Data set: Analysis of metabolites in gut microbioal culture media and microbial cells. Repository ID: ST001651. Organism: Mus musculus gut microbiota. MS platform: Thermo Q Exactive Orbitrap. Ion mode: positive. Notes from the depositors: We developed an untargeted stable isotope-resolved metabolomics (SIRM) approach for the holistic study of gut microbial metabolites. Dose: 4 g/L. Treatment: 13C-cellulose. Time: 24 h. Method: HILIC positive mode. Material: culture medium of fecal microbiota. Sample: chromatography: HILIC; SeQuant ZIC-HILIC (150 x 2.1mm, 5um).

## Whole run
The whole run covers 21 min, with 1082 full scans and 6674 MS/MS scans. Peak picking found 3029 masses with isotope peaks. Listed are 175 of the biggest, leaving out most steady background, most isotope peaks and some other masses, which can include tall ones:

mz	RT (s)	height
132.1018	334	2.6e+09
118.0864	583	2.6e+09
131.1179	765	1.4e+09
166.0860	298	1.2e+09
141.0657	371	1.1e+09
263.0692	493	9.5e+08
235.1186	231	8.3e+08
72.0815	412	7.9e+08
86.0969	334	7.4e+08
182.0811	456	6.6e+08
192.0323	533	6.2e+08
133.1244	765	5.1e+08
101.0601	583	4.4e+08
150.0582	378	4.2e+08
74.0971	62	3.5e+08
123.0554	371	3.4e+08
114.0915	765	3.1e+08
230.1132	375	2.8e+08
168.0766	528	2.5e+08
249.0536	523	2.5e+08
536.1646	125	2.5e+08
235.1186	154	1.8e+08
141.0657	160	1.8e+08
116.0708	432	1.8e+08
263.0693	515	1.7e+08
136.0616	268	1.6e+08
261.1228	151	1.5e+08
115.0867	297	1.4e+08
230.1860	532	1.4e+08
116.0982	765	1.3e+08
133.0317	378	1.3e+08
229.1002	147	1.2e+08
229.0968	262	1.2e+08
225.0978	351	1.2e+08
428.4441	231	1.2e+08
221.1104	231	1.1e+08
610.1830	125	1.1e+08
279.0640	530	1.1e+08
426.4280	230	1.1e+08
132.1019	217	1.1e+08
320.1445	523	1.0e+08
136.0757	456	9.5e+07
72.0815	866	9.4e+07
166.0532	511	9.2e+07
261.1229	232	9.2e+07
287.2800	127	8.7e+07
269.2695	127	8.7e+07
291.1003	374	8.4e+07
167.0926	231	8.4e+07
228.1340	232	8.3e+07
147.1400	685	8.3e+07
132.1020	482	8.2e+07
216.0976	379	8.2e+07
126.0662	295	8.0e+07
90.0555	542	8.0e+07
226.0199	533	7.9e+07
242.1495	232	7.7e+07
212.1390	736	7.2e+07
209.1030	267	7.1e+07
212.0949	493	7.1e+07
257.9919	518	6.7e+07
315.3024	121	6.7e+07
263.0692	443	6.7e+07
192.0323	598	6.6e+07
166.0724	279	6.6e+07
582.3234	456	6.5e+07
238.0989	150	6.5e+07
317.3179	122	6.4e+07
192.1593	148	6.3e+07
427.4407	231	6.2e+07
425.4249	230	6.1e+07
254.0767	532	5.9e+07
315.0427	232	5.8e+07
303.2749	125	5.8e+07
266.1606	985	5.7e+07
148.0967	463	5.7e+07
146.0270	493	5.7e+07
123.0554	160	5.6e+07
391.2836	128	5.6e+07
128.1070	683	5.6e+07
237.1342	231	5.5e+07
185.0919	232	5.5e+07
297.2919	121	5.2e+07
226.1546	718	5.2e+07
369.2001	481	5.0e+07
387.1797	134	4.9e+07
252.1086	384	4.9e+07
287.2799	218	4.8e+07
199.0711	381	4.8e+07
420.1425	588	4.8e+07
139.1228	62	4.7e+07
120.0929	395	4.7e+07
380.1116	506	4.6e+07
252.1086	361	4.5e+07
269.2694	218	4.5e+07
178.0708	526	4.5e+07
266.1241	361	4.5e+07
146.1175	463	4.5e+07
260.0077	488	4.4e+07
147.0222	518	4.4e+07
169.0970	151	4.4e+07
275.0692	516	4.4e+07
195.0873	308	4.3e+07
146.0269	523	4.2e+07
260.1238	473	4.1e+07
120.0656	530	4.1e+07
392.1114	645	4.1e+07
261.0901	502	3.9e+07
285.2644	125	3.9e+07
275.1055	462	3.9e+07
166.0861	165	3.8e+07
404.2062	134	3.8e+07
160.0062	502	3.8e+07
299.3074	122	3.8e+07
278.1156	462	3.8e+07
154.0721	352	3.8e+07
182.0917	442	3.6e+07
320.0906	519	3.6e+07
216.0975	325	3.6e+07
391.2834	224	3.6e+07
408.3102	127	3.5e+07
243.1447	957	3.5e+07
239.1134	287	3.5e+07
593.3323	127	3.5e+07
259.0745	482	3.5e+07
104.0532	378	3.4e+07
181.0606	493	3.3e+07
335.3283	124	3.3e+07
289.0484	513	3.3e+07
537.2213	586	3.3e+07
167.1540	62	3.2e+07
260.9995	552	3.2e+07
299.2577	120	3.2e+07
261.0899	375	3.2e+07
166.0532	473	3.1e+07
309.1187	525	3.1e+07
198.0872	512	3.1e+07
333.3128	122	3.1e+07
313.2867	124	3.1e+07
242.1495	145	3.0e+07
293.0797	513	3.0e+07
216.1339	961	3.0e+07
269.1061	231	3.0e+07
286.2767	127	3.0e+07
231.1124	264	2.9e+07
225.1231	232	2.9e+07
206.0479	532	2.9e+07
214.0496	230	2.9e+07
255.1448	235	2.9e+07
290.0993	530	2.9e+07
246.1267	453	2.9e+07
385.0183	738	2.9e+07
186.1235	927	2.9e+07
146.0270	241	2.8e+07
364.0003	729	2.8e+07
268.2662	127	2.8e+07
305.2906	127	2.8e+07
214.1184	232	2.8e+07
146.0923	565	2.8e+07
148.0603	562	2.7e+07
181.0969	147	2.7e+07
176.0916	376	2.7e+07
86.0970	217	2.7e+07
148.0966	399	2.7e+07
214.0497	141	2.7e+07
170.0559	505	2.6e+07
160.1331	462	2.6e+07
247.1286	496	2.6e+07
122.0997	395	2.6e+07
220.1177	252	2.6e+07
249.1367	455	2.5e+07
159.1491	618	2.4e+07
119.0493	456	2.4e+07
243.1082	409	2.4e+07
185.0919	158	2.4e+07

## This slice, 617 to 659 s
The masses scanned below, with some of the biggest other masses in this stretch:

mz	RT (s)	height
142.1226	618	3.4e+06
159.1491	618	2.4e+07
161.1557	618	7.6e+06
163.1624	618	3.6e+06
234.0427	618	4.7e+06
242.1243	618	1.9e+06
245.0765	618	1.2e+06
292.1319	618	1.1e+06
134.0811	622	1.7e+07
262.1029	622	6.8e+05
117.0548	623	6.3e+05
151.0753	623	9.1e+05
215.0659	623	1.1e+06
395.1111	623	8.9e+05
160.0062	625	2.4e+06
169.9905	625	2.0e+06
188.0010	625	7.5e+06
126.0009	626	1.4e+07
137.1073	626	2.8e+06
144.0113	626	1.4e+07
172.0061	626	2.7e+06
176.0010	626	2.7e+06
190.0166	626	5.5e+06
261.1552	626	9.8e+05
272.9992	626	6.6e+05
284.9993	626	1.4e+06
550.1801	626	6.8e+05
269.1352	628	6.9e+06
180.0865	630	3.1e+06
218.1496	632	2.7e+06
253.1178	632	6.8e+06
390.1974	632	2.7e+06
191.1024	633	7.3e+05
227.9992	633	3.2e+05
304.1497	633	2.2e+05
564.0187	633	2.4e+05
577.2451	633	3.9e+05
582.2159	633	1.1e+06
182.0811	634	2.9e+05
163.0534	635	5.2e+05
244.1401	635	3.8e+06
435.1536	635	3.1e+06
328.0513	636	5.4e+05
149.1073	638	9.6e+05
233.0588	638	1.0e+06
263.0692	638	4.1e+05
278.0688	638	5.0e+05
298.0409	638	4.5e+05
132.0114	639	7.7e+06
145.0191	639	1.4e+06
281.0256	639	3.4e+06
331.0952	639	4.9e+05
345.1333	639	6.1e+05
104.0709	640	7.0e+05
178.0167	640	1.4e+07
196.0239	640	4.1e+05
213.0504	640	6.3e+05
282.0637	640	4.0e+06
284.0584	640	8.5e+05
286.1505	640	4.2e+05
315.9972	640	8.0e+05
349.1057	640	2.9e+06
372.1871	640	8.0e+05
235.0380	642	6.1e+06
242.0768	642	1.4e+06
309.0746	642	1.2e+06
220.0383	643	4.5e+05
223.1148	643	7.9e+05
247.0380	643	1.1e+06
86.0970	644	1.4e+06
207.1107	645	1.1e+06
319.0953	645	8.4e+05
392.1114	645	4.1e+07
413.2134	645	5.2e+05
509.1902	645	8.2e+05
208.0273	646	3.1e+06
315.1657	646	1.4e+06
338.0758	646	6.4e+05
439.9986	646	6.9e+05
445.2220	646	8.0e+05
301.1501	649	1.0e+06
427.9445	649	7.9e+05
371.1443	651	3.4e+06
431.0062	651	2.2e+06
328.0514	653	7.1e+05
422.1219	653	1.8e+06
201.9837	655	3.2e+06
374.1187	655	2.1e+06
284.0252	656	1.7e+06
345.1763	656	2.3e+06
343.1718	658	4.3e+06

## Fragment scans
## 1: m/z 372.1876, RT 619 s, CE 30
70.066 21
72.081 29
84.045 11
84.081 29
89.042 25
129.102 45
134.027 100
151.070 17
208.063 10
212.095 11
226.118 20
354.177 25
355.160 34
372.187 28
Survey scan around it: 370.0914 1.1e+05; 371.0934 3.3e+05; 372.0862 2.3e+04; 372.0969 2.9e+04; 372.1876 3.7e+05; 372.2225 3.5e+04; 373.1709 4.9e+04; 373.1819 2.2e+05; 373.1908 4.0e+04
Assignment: Tentative composition C15H26N5O6+.
Peaks: 372.187 C15H26N5O6+ (precursor) | 355.160 C15H23N4O6+ loss of NH3 | 354.177 C15H24N5O5+ loss of H2O | 226.118 C10H16N3O3+ | 212.095 C13H12N2O+• | 208.063 C13H8N2O+• | 129.102 C6H13N2O+ | 84.081 C5H10N+ | 84.045 C4H6NO+ | 72.081 C4H10N+ | 70.066 C4H8N+

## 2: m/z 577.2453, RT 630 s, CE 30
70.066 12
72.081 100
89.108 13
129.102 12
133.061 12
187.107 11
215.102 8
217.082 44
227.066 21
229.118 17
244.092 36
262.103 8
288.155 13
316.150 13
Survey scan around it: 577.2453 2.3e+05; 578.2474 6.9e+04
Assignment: C22H37N6O12+; most likely C22H36N6O12 as [M+H]+. No structure assigned.
Peaks: 316.150 C13H22N3O6+ | 288.155 C12H22N3O5+ | 244.092 C9H14N3O5+ | 229.118 C10H17N2O4+ | 227.066 C9H11N2O5+ | 217.082 C8H13N2O5+ | 215.102 C9H15N2O4+ | 187.107 C8H15N2O3+ | 133.061 C4H9N2O3+ | 129.102 C6H13N2O+ | 89.108 C4H13N2+ | 72.081 C4H10N+ | 70.066 C4H8N+
Chance of each structure for C22H36N6O12 [M+H]+: 0.10 CC(C)C(NC(=O)C(CC(=O)O)NC(=O)C(N)C(C)O)C(=O)NC(CCC(=O)O)C(=O)NC(CC(N)=O)C(=O)O (in silico) | 0.90 other

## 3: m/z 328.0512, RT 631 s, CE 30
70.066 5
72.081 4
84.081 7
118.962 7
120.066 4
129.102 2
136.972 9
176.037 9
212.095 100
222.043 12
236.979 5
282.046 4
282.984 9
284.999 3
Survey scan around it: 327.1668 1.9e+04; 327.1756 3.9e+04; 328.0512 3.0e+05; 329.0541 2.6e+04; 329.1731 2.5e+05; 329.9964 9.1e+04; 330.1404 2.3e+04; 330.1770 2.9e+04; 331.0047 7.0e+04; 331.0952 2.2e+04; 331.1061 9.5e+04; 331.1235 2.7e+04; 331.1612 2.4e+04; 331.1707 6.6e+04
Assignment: Low-mass fragments fit 84.081 C5H10N+, 70.066 C4H8N+. No formula scored well. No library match.

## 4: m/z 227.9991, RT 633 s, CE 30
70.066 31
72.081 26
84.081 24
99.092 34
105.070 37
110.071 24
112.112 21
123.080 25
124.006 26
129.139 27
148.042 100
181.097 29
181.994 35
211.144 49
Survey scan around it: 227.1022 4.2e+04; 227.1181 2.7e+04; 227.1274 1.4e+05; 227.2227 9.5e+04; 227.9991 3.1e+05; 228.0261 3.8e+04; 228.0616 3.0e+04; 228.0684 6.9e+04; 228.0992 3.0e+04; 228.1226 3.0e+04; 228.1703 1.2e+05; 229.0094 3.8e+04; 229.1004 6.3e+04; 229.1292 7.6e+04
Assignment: C5H10NO5S2+; most likely C5H9NO5S2 as [M+H]+. No structure assigned. The spectrum may be mixed.

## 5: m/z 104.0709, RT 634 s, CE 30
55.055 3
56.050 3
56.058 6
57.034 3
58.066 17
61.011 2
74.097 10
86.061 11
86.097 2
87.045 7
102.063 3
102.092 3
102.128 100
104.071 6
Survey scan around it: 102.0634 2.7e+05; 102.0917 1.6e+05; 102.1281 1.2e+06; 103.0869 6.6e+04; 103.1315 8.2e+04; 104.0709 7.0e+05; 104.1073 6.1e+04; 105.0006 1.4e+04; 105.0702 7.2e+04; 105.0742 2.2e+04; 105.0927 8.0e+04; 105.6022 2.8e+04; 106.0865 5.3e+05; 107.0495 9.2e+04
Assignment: Tentative composition C4H10NO2+. Some main peaks are unassigned, so the spectrum may be mixed.

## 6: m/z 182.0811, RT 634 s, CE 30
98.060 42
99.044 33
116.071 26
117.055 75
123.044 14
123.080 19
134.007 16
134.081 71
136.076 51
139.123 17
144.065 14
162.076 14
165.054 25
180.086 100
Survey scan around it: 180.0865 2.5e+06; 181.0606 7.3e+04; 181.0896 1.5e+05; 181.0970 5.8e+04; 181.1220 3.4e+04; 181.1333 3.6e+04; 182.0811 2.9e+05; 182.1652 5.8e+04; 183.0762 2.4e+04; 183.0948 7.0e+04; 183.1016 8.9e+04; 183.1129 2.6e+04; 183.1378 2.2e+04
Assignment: C9H12NO3+; most likely C9H11NO3 as [M+H]+. No structure assigned.
Peaks: 165.054 C9H9O3+ loss of NH3 | 144.065 C6H10NO3+ loss of C3H2 | 136.076 C8H10NO+ loss of CH2O2 | 123.080 C8H11O+ loss of CHNO2 | 123.044 C7H7O2+ loss of C2H5NO | 117.055 C5H9O3+ loss of C4H3N | 116.071 C5H10NO2+ loss of C4H2O | 99.044 C5H7O2+ loss of C4H5NO | 98.060 C5H8NO+ loss of C4H4O2

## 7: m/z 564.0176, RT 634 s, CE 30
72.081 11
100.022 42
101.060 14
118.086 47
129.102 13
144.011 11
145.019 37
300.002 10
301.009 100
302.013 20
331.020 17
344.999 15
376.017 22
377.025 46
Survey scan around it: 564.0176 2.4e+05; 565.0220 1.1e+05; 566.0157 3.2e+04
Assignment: Low-mass fragments fit 118.086 C5H12NO2+, 101.060 C5H9O2+, 72.081 C4H10N+. No formula scored well. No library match.

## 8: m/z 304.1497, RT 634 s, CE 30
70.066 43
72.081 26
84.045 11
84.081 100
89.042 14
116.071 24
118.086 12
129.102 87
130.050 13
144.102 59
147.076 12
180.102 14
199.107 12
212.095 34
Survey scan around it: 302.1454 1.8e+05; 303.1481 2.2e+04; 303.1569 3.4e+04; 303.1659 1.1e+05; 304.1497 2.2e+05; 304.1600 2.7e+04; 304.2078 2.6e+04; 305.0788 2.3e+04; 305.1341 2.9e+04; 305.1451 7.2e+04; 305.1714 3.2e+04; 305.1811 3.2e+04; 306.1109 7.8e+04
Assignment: Tentative composition C12H22N3O6+. Class: Carboxylic acids and derivatives.
Peaks: 199.107 C9H15N2O3+ | 180.102 C10H14NO2+ | 147.076 C5H11N2O3+ | 144.102 C7H14NO2+ | 130.050 C5H8NO3+ | 129.102 C6H13N2O+ | 118.086 C5H12NO2+ | 116.071 C5H10NO2+ | 84.081 C5H10N+ | 84.045 C4H6NO+ | 72.081 C4H10N+ | 70.066 C4H8N+
Chance of each structure for C12H21N3O6 [M+H]+: 0.10 N5-Acetyl-N2-gamma-L-glutamyl-L-ornithine, CC(=O)NCCCC(NC(=O)CCC(N)C(=O)O)C(=O)O | 0.06 Gly-Val-Glu, CC(C)C(NC(=O)CN)C(=O)NC(CCC(=O)O)C(=O)O | 0.84 other

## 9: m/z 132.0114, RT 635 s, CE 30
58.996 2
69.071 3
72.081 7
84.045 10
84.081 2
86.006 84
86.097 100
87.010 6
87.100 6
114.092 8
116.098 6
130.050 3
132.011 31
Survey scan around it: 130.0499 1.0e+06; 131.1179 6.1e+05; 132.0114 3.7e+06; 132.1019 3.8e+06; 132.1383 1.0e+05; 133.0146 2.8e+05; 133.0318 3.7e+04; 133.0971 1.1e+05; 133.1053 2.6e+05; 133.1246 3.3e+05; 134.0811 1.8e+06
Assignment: The ion is C4H6NO2S+. May be an in-source fragment. The spectrum may be mixed.

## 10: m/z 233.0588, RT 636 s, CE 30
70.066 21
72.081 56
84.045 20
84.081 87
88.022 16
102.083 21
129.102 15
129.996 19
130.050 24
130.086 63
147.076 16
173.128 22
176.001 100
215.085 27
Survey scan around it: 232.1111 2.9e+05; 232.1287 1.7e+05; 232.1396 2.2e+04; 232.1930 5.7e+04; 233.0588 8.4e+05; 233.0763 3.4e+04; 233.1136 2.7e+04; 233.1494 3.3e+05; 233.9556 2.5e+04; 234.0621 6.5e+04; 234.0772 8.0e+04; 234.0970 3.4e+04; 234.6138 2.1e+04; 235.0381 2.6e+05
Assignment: Tentative composition C8H13N2O4S+. A better scan would help confirm this.
Peaks: 176.001 C5H6NO4S+ loss of C3H7N | 147.076 C5H11N2O3+ loss of C3H2OS | 130.086 C6H12NO2+ | 130.050 C5H8NO3+ | 129.996 C4H4NO2S+ | 129.102 C6H13N2O+ | 88.022 C3H6NS+ | 84.081 C5H10N+ | 84.045 C4H6NO+ | 72.081 C4H10N+ | 70.066 C4H8N+

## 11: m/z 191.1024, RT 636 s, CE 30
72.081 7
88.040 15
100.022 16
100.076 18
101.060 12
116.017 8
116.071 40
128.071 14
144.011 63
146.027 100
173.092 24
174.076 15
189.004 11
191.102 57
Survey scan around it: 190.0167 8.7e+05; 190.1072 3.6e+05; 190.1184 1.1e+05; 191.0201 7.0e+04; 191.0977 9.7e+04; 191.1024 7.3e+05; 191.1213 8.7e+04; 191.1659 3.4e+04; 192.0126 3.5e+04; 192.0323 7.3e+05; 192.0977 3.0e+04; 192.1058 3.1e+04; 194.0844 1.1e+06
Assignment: C7H15N2O4+; most likely C7H14N2O4 as [M+H]+. No structure assigned.

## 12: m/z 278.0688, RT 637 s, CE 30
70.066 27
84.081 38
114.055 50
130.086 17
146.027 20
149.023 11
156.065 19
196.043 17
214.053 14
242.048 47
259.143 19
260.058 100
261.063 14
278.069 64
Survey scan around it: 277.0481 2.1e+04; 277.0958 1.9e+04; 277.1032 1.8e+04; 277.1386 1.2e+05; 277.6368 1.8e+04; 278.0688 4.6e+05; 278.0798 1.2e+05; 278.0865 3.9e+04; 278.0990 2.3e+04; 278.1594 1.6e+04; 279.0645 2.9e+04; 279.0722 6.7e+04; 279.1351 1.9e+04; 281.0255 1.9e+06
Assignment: Tentative composition C10H16NO6S+.
Peaks: 278.069 C10H16NO6S+ (precursor) | 260.058 C10H14NO5S+ loss of H2O | 242.048 C10H12NO4S+ loss of 2 H2O | 214.053 C9H12NO3S+ loss of CH2O2 + H2O | 196.043 C9H10NO2S+ | 156.065 C7H10NO3+ | 149.023 C8H5O3+ | 146.027 C5H8NO2S+ | 130.086 C6H12NO2+ | 114.055 C5H8NO2+ | 84.081 C5H10N+ | 70.066 C4H8N+

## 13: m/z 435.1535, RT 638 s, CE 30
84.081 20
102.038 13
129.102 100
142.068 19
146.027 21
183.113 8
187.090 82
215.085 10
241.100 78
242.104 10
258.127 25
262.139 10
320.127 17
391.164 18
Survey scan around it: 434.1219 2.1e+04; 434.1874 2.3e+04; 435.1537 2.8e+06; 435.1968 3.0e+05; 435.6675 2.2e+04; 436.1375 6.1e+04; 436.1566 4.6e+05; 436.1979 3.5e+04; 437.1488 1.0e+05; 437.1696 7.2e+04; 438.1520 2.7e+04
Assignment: Neutral losses: CO2 to 391.164. Low-mass fragments fit 84.081 C5H10N+. Often a marker: 84.081 (lysine or pipecolate immonium); isomers are possible. Ranked ion formulas (unconfirmed): C16H27N4O8S+ 0.21. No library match.

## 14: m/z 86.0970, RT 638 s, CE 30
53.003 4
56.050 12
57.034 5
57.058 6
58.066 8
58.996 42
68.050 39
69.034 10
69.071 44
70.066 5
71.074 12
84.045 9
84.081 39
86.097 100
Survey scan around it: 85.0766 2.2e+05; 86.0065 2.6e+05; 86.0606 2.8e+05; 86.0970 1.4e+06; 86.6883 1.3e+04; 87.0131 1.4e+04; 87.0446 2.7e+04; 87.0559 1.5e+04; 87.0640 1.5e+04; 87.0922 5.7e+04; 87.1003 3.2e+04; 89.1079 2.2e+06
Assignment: C5H12N+; most likely C5H11N as [M+H]+. No structure assigned.

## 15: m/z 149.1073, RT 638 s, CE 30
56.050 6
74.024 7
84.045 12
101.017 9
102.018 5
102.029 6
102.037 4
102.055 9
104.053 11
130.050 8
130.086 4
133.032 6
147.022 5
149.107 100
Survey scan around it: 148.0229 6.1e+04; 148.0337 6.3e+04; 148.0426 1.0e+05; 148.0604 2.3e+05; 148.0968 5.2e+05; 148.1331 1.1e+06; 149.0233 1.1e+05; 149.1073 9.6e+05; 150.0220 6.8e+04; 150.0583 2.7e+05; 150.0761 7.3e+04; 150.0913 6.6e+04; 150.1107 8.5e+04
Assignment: Low-mass fragments fit 56.050 C3H6N+. No formula scored well. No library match.

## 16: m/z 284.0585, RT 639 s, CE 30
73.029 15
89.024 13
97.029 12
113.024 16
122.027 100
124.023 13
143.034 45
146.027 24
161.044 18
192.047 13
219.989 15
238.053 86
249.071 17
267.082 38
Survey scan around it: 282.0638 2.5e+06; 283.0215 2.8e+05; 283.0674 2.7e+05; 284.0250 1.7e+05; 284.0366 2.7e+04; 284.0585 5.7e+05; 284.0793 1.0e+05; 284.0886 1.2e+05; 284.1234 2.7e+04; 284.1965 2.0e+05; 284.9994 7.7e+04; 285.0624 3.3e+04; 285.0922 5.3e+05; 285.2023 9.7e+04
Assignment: Neutral losses: CH2O2 to 238.053. Ranked ion formulas (unconfirmed): C12H14NO5S+ 0.80. If right, neutral C12H13NO5S, [M+H]+. If C12H14NO5S+: assigned ions: 238.053 C11H12NO3S+, 192.047 C10H10NOS+, 161.044 C6H9O5+, 146.027 C5H8NO2S+, 143.034 C6H7O4+, 122.027 C3H8NO2S+, 113.024 C5H5O3+, 97.029 C5H5O2+, 89.024 C3H5O3+, 73.029 C3H5O2+. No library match. The spectrum may be mixed.

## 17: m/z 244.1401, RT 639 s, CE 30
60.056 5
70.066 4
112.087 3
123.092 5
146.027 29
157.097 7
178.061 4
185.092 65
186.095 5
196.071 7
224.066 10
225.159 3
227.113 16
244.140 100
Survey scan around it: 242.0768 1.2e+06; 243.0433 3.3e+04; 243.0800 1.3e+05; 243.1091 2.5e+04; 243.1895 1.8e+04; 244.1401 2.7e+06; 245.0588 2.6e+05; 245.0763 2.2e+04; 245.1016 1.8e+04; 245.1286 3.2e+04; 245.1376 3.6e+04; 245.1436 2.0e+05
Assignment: Tentative composition C9H18N5O3+.
Peaks: 244.140 C9H18N5O3+ (precursor) | 227.113 C9H15N4O3+ loss of NH3 | 185.092 C8H13N2O3+ loss of CH5N3 | 157.097 C7H13N2O2+ loss of C2H5N3O | 123.092 C7H11N2+ | 112.087 C5H10N3+ | 70.066 C4H8N+

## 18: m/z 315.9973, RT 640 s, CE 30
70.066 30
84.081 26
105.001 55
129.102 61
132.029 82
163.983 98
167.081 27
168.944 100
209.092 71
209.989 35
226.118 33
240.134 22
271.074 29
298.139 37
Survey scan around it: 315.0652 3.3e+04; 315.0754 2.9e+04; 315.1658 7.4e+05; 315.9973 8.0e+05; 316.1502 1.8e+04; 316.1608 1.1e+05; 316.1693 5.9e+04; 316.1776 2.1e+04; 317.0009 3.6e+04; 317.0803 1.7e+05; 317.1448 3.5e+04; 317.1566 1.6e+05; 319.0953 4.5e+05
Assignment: Low-mass fragments fit 84.081 C5H10N+, 70.066 C4H8N+. Often a marker: 84.081 (lysine or pipecolate immonium), 70.066 (proline immonium); isomers are possible. Ranked ion formulas (unconfirmed): C7H12NO9P2+ 0.27. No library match.

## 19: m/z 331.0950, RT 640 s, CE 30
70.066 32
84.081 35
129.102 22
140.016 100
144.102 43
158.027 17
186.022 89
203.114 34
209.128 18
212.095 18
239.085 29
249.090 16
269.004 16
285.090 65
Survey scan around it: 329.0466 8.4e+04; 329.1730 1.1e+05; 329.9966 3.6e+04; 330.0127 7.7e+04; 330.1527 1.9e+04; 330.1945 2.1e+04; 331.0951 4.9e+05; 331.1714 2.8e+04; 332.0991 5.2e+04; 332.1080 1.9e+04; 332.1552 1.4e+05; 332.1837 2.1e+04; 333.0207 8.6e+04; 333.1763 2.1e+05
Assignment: Tentative composition C13H19N2O6S+.
Peaks: 285.090 C12H17N2O4S+ loss of CH2O2 | 249.090 C9H17N2O4S+ loss of C4H2O2 | 239.085 C11H15N2O2S+ loss of C2H4O4 | 209.128 C11H17N2O2+ | 186.022 C7H8NO3S+ | 158.027 C6H8NO2S+ | 144.102 C7H14NO2+ | 140.016 C6H6NOS+ | 129.102 C6H13N2O+ | 84.081 C5H10N+ | 70.066 C4H8N+

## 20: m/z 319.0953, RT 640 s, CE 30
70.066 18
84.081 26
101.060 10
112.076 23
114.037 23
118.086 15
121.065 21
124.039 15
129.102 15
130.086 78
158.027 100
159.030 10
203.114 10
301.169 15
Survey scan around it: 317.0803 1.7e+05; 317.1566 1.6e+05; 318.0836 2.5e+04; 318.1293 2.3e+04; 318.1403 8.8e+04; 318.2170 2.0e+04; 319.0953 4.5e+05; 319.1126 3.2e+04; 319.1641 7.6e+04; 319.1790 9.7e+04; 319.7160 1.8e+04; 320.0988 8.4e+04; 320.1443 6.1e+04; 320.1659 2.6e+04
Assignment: Low-mass fragments fit 118.086 C5H12NO2+, 101.060 C5H9O2+, 84.081 C5H10N+, 70.066 C4H8N+. Often a marker: 84.081 (lysine or pipecolate immonium), 70.066 (proline immonium); isomers are possible. Ranked ion formulas (unconfirmed): C12H19N2O6S+ 0.23. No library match.

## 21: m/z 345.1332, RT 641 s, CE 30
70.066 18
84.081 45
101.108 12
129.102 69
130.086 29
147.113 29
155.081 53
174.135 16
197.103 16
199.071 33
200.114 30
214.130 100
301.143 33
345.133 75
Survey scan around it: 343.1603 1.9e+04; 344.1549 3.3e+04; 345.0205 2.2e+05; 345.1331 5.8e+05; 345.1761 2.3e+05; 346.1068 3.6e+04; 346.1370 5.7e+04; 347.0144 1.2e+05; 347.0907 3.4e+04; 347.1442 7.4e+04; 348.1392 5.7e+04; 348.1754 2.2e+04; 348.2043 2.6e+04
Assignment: Neutral losses: CO2 to 301.143. Low-mass fragments fit 174.135 C6H16N5O+, 147.113 C6H15N2O2+, 101.108 C5H13N2+, 84.081 C5H10N+, 70.066 C4H8N+. Often a marker: 84.081 (lysine or pipecolate immonium), 70.066 (proline immonium); isomers are possible. Ranked ion formulas (unconfirmed): C12H21N6O4S+ 0.24. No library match.

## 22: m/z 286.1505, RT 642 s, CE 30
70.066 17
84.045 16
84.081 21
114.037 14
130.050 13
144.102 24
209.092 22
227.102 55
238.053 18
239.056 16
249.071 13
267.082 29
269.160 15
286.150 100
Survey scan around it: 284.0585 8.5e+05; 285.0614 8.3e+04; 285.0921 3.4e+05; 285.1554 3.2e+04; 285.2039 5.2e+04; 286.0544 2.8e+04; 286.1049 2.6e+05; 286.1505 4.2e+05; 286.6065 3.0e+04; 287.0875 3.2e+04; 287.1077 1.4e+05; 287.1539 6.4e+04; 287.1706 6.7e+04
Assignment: Tentative composition C11H20N5O4+.
Peaks: 286.150 C11H20N5O4+ (precursor) | 227.102 C10H15N2O4+ loss of CH5N3 | 209.092 C10H13N2O3+ loss of CH7N3O | 144.102 C7H14NO2+ | 130.050 C5H8NO3+ | 84.081 C5H10N+ | 84.045 C4H6NO+ | 70.066 C4H8N+
Chance of each structure for C11H19N5O4 [M+H]+: 0.25 cyclo(L-arginyl-glutamyl), N=C(N)NCCCC1NC(=O)C(CCC(=O)O)NC1=O | 0.05 NC(N)=NCCCC(NC(=O)C1CCC(=O)N1)C(=O)O | 0.70 other

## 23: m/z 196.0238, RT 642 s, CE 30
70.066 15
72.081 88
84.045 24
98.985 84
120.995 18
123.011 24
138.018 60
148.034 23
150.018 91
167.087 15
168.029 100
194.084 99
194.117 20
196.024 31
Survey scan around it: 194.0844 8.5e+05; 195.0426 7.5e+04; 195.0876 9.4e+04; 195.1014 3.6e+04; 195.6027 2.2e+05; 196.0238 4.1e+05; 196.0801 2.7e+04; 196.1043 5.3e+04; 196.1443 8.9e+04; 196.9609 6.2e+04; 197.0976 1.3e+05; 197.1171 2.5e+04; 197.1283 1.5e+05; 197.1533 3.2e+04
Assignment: Neutral losses: CO to 168.029, CH2O2 to 150.018. Low-mass fragments fit 84.045 C4H6NO+. Often a marker: 84.045 (glutamate or glutamine fragment); isomers are possible. No formula scored well. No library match.

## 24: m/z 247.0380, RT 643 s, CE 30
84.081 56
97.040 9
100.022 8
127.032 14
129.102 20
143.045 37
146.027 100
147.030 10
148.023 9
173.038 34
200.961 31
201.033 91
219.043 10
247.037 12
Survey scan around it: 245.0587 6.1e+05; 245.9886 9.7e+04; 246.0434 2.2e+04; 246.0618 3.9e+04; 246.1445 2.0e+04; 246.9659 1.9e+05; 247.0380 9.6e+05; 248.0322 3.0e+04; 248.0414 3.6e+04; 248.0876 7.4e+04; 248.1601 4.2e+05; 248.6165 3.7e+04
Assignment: C8H11N2O5S+; most likely C8H10N2O5S as [M+H]+. No structure assigned. Class: Carboxylic acids and derivatives.
Peaks: 247.037 C8H11N2O5S+ (precursor) | 219.043 C7H11N2O4S+ loss of CO | 201.033 C7H9N2O3S+ loss of CH2O2 | 173.038 C6H9N2O2S+ loss of C2H2O3 | 146.027 C5H8NO2S+ | 143.045 C5H7N2O3+ | 127.032 C5H7N2S+ | 100.022 C4H6NS+ | 97.040 C4H5N2O+ | 84.081 C5H10N+

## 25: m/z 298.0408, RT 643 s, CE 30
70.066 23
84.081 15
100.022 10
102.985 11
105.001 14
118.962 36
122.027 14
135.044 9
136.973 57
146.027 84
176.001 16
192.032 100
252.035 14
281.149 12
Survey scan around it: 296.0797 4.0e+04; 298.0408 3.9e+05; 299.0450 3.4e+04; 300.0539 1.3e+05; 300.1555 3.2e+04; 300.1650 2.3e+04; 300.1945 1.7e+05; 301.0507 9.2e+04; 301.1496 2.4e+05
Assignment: C9H16NO6S2+; most likely C9H15NO6S2 as [M+H]+. No structure assigned. Class: Carboxylic acids and derivatives.
Peaks: 252.035 C8H14NO4S2+ loss of CH2O2 | 192.032 C6H10NO4S+ | 176.001 C5H6NO4S+ | 146.027 C5H8NO2S+ | 136.973 C3H5O2S2+ | 135.044 C8H7O2+ | 122.027 C3H8NO2S+ | 118.962 C3H3OS2+ | 105.001 C3H5O2S+ | 102.985 C3H3O2S+ | 100.022 C4H6NS+ | 84.081 C5H10N+ | 70.066 C4H8N+
Chance of each structure for C9H15NO6S2 [M+H]+: 0.21 CC(NC(CSSCCC(=O)O)C(=O)O)C(=O)O (in silico) | 0.79 other

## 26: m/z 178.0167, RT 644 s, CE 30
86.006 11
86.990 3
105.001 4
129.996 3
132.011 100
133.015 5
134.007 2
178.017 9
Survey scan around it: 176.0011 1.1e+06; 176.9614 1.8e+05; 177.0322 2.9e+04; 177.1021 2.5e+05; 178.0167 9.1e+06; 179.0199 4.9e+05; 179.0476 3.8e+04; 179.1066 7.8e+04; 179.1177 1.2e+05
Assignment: The ion is C5H8NO4S+. Class: Carboxylic acids and derivatives.
Peaks: 178.017 C5H8NO4S+ (precursor) | 132.011 C4H6NO2S+ loss of CH2O2 | 105.001 C3H5O2S+ loss of C2H3NO2 | 86.006 C3H4NS+ loss of C2H4O4

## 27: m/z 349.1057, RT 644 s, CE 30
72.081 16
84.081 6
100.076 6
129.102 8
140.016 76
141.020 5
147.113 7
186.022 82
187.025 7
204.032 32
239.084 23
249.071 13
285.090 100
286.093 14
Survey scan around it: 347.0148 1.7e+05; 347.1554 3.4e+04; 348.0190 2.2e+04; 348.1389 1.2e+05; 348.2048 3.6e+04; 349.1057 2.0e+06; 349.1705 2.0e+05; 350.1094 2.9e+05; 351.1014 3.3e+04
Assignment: Probably not a sample metabolite as such: iron adduct ion, FeC12H25N2O6+.

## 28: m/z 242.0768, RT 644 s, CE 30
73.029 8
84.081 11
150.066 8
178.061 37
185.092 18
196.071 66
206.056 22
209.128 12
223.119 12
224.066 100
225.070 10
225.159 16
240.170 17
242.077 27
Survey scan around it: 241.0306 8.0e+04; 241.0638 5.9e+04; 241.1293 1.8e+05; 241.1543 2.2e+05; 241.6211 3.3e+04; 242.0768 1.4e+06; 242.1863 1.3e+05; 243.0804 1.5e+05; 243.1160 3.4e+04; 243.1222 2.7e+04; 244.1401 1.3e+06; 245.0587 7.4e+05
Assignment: C9H12N3O5+; most likely C9H11N3O5 as [M+H]+. No structure assigned.
Peaks: 242.077 C9H12N3O5+ (precursor) | 224.066 C9H10N3O4+ loss of H2O | 206.056 C9H8N3O3+ loss of 2 H2O | 196.071 C8H10N3O3+ loss of CH2O2 | 178.061 C8H8N3O2+ loss of CH2O2 + H2O | 150.066 C7H8N3O+ loss of C2H4O4 | 84.081 C5H10N+ | 73.029 C3H5O2+

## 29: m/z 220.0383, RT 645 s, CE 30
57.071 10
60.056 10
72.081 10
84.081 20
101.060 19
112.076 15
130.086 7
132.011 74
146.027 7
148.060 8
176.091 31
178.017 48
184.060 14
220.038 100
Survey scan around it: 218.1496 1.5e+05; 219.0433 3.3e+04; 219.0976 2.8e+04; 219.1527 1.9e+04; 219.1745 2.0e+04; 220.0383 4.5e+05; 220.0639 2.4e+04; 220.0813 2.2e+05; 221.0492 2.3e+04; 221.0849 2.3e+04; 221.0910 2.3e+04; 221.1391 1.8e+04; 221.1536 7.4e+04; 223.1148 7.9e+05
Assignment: Low-mass fragments fit 101.060 C5H9O2+, 84.081 C5H10N+, 72.081 C4H10N+, 57.071 C4H9+. Often a marker: 84.081 (lysine or pipecolate immonium); isomers are possible. No formula scored well. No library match.

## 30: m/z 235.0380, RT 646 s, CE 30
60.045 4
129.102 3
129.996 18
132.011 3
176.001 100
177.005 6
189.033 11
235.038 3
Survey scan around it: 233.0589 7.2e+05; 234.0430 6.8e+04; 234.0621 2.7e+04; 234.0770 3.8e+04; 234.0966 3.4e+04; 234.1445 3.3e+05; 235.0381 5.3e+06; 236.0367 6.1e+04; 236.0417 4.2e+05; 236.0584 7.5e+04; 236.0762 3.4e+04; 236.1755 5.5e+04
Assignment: C7H11N2O5S+; most likely C7H10N2O5S as [M+H]+. No structure assigned. Class: Carboxylic acids and derivatives.
Peaks: 235.038 C7H11N2O5S+ (precursor) | 189.033 C6H9N2O3S+ loss of CH2O2 | 176.001 C5H6NO4S+ loss of C2H5NO | 129.996 C4H4NO2S+ | 60.045 C2H6NO+

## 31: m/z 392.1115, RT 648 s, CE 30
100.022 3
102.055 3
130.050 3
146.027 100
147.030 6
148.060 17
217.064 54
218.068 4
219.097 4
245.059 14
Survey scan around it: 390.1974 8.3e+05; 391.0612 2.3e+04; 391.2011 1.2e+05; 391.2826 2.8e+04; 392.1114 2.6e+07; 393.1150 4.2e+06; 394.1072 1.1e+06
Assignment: C14H22N3O8S+; most likely C14H21N3O8S as [M+H]+. No structure assigned. Class: Carboxylic acids and derivatives.
Peaks: 245.059 C9H13N2O4S+ | 219.097 C8H15N2O5+ | 217.064 C8H13N2O3S+ | 148.060 C5H10NO4+ | 146.027 C5H8NO2S+

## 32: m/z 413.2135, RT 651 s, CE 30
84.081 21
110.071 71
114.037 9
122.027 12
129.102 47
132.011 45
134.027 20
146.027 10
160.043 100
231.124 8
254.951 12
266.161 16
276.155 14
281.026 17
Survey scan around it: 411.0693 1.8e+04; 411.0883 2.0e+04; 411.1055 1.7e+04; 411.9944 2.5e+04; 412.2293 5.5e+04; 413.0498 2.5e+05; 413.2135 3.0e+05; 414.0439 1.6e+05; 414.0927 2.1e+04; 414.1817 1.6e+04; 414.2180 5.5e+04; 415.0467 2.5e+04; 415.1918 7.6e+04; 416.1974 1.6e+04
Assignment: The ion is C17H29N6O6+. A better scan would help confirm this. Some main peaks are unassigned, so the spectrum may be mixed.

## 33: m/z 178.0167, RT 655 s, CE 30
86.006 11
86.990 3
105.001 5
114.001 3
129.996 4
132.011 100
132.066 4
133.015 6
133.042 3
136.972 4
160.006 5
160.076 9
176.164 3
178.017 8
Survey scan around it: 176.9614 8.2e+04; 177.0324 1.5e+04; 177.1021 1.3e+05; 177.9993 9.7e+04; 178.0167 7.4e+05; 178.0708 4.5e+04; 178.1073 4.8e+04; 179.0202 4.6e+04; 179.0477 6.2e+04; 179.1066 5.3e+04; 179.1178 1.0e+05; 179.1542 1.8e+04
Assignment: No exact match. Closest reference: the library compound, CC(NC(CS)C(=O)O)C(=O)O ([M+H]+ 194.0482), shifted by -16.0313 (-CH4). Formula C5H7NO4S, [M+H]+. The scaffold is a hypothesis.
Peaks: 178.017 C5H8NO4S+ (precursor) | 132.011 C4H6NO2S+ loss of CH2O2 | 105.001 C3H5O2S+ loss of C2H3NO2 | 86.990 C3H3OS+ loss of C2H5NO3 | 86.006 C3H4NS+ loss of C2H4O4

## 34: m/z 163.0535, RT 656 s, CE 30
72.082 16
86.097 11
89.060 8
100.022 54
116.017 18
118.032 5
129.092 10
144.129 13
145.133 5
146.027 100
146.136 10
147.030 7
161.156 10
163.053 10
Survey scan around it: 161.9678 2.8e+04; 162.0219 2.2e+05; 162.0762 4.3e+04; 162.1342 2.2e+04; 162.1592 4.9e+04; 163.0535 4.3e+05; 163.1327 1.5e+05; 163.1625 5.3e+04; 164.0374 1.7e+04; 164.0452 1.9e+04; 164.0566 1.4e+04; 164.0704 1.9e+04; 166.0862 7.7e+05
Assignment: The ion is C5H11N2O2S+. Class: Carboxylic acids and derivatives.
Peaks: 163.053 C5H11N2O2S+ (precursor) | 146.027 C5H8NO2S+ loss of NH3 | 118.032 C4H8NOS+ loss of CH3NO | 116.017 C4H6NOS+ loss of CH5NO | 100.022 C4H6NS+ loss of CH5NO2 | 89.060 C4H9O2+ loss of CH2N2S | 72.082 C4H10N+ loss of CHNO2S
Chance of each structure for C5H10N2O2S [M+H]+: 0.18 2-amino-3-(2-iminoethylsulfanyl)propanoic acid, N=CCSCC(N)C(=O)O | 0.12 NCC1NC(C(=O)O)CS1 (in silico) | 0.70 other

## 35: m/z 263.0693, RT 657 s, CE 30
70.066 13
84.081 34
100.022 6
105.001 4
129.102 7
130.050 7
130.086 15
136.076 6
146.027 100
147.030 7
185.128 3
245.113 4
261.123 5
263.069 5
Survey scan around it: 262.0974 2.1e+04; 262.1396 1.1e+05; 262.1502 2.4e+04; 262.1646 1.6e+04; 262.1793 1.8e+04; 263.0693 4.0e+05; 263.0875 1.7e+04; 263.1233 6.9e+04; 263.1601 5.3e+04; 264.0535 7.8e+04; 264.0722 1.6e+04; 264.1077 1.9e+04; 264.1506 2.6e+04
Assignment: C9H15N2O5S+; most likely C9H14N2O5S as [M+H]+. No structure assigned. Class: Carboxylic acids and derivatives.
Peaks: 263.069 C9H15N2O5S+ (precursor) | 146.027 C5H8NO2S+ | 136.076 C8H10NO+ | 130.086 C6H12NO2+ | 130.050 C5H8NO3+ | 129.102 C6H13N2O+ | 100.022 C4H6NS+ | 84.081 C5H10N+ | 70.066 C4H8N+

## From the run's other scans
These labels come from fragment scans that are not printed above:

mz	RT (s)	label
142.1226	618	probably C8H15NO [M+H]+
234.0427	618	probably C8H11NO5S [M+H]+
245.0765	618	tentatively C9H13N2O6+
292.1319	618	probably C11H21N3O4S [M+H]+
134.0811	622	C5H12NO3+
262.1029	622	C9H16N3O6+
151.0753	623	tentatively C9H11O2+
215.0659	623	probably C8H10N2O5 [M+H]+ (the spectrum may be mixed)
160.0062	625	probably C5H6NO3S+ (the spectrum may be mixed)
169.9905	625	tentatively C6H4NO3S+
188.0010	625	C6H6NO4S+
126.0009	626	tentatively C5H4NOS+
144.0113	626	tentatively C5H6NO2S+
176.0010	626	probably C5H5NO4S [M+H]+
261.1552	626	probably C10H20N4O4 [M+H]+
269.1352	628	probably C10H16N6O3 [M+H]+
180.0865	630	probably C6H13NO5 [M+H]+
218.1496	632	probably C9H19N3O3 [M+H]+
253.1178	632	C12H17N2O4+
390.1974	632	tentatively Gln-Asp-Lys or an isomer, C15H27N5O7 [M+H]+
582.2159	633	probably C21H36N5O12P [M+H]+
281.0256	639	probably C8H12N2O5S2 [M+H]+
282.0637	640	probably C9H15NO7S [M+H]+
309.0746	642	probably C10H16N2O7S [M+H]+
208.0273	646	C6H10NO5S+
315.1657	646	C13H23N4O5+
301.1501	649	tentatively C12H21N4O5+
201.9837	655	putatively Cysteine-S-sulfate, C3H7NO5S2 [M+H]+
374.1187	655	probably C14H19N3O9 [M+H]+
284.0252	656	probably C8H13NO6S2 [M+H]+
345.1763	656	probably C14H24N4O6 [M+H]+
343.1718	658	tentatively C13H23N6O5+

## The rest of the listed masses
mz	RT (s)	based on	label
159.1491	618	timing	probably [M+NH4]+ of the molecule that gives 142.1226 (C8H15NO)
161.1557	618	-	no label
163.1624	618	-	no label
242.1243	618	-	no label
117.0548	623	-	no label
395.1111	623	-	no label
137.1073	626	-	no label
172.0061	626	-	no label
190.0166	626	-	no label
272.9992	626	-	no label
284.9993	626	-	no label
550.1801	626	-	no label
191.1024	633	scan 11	probably C7H14N2O4 [M+H]+
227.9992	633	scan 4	probably C5H9NO5S2 [M+H]+ (the spectrum may be mixed)
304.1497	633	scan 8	tentatively C12H22N3O6+
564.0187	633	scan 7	no label
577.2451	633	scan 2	probably C22H36N6O12 [M+H]+
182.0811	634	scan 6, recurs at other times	probably C9H11NO3 [M+H]+ (perhaps background, or a peak's tail)
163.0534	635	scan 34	C5H11N2O2S+
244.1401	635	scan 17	tentatively C9H18N5O3+
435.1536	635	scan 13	no label
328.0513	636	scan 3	no label
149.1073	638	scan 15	no label
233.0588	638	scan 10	tentatively C8H13N2O4S+
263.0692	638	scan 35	probably C9H14N2O5S [M+H]+
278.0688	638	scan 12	tentatively C10H16NO6S+
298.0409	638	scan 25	probably C9H15NO6S2 [M+H]+
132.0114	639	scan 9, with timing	C4H6NO2S+, probably an in-source fragment of the molecule that gives 178.0167 (C5H7NO4S)
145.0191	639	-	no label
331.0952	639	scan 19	tentatively C13H19N2O6S+
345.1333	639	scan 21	no label
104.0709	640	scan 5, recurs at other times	tentatively C4H10NO2+ (the spectrum may be mixed) (perhaps background, or a peak's tail)
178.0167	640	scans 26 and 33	probably C5H7NO4S [M+H]+
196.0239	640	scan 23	no label
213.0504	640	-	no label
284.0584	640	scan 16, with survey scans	probably an isotope peak of 282.0637
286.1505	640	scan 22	tentatively C11H20N5O4+
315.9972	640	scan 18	no label
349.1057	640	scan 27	probably an iron adduct ion
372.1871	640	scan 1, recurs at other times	tentatively C15H26N5O6+ (perhaps background, or a peak's tail)
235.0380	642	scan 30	probably C7H10N2O5S [M+H]+
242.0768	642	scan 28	probably C9H11N3O5 [M+H]+
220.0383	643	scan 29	no label
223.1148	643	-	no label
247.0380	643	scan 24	probably C8H10N2O5S [M+H]+
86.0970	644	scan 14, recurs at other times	probably C5H11N [M+H]+ (perhaps background, or a peak's tail)
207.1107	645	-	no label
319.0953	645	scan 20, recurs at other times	no label (perhaps background, or a peak's tail)
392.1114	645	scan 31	probably C14H21N3O8S [M+H]+
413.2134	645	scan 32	probably C17H29N6O6+ (the spectrum may be mixed)
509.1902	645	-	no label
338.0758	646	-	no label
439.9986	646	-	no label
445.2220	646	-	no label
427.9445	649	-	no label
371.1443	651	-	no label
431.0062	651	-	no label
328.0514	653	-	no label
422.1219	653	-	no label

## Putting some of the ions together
- At 618 s, 2 masses probably come from one molecule, C8H15NO: 142.1226 [M+H]+ and 159.1491 [M+NH4]+.
- At 640 s, 2 masses probably come from one molecule, C5H7NO4S: 178.0167 [M+H]+ and 132.0114 fragment.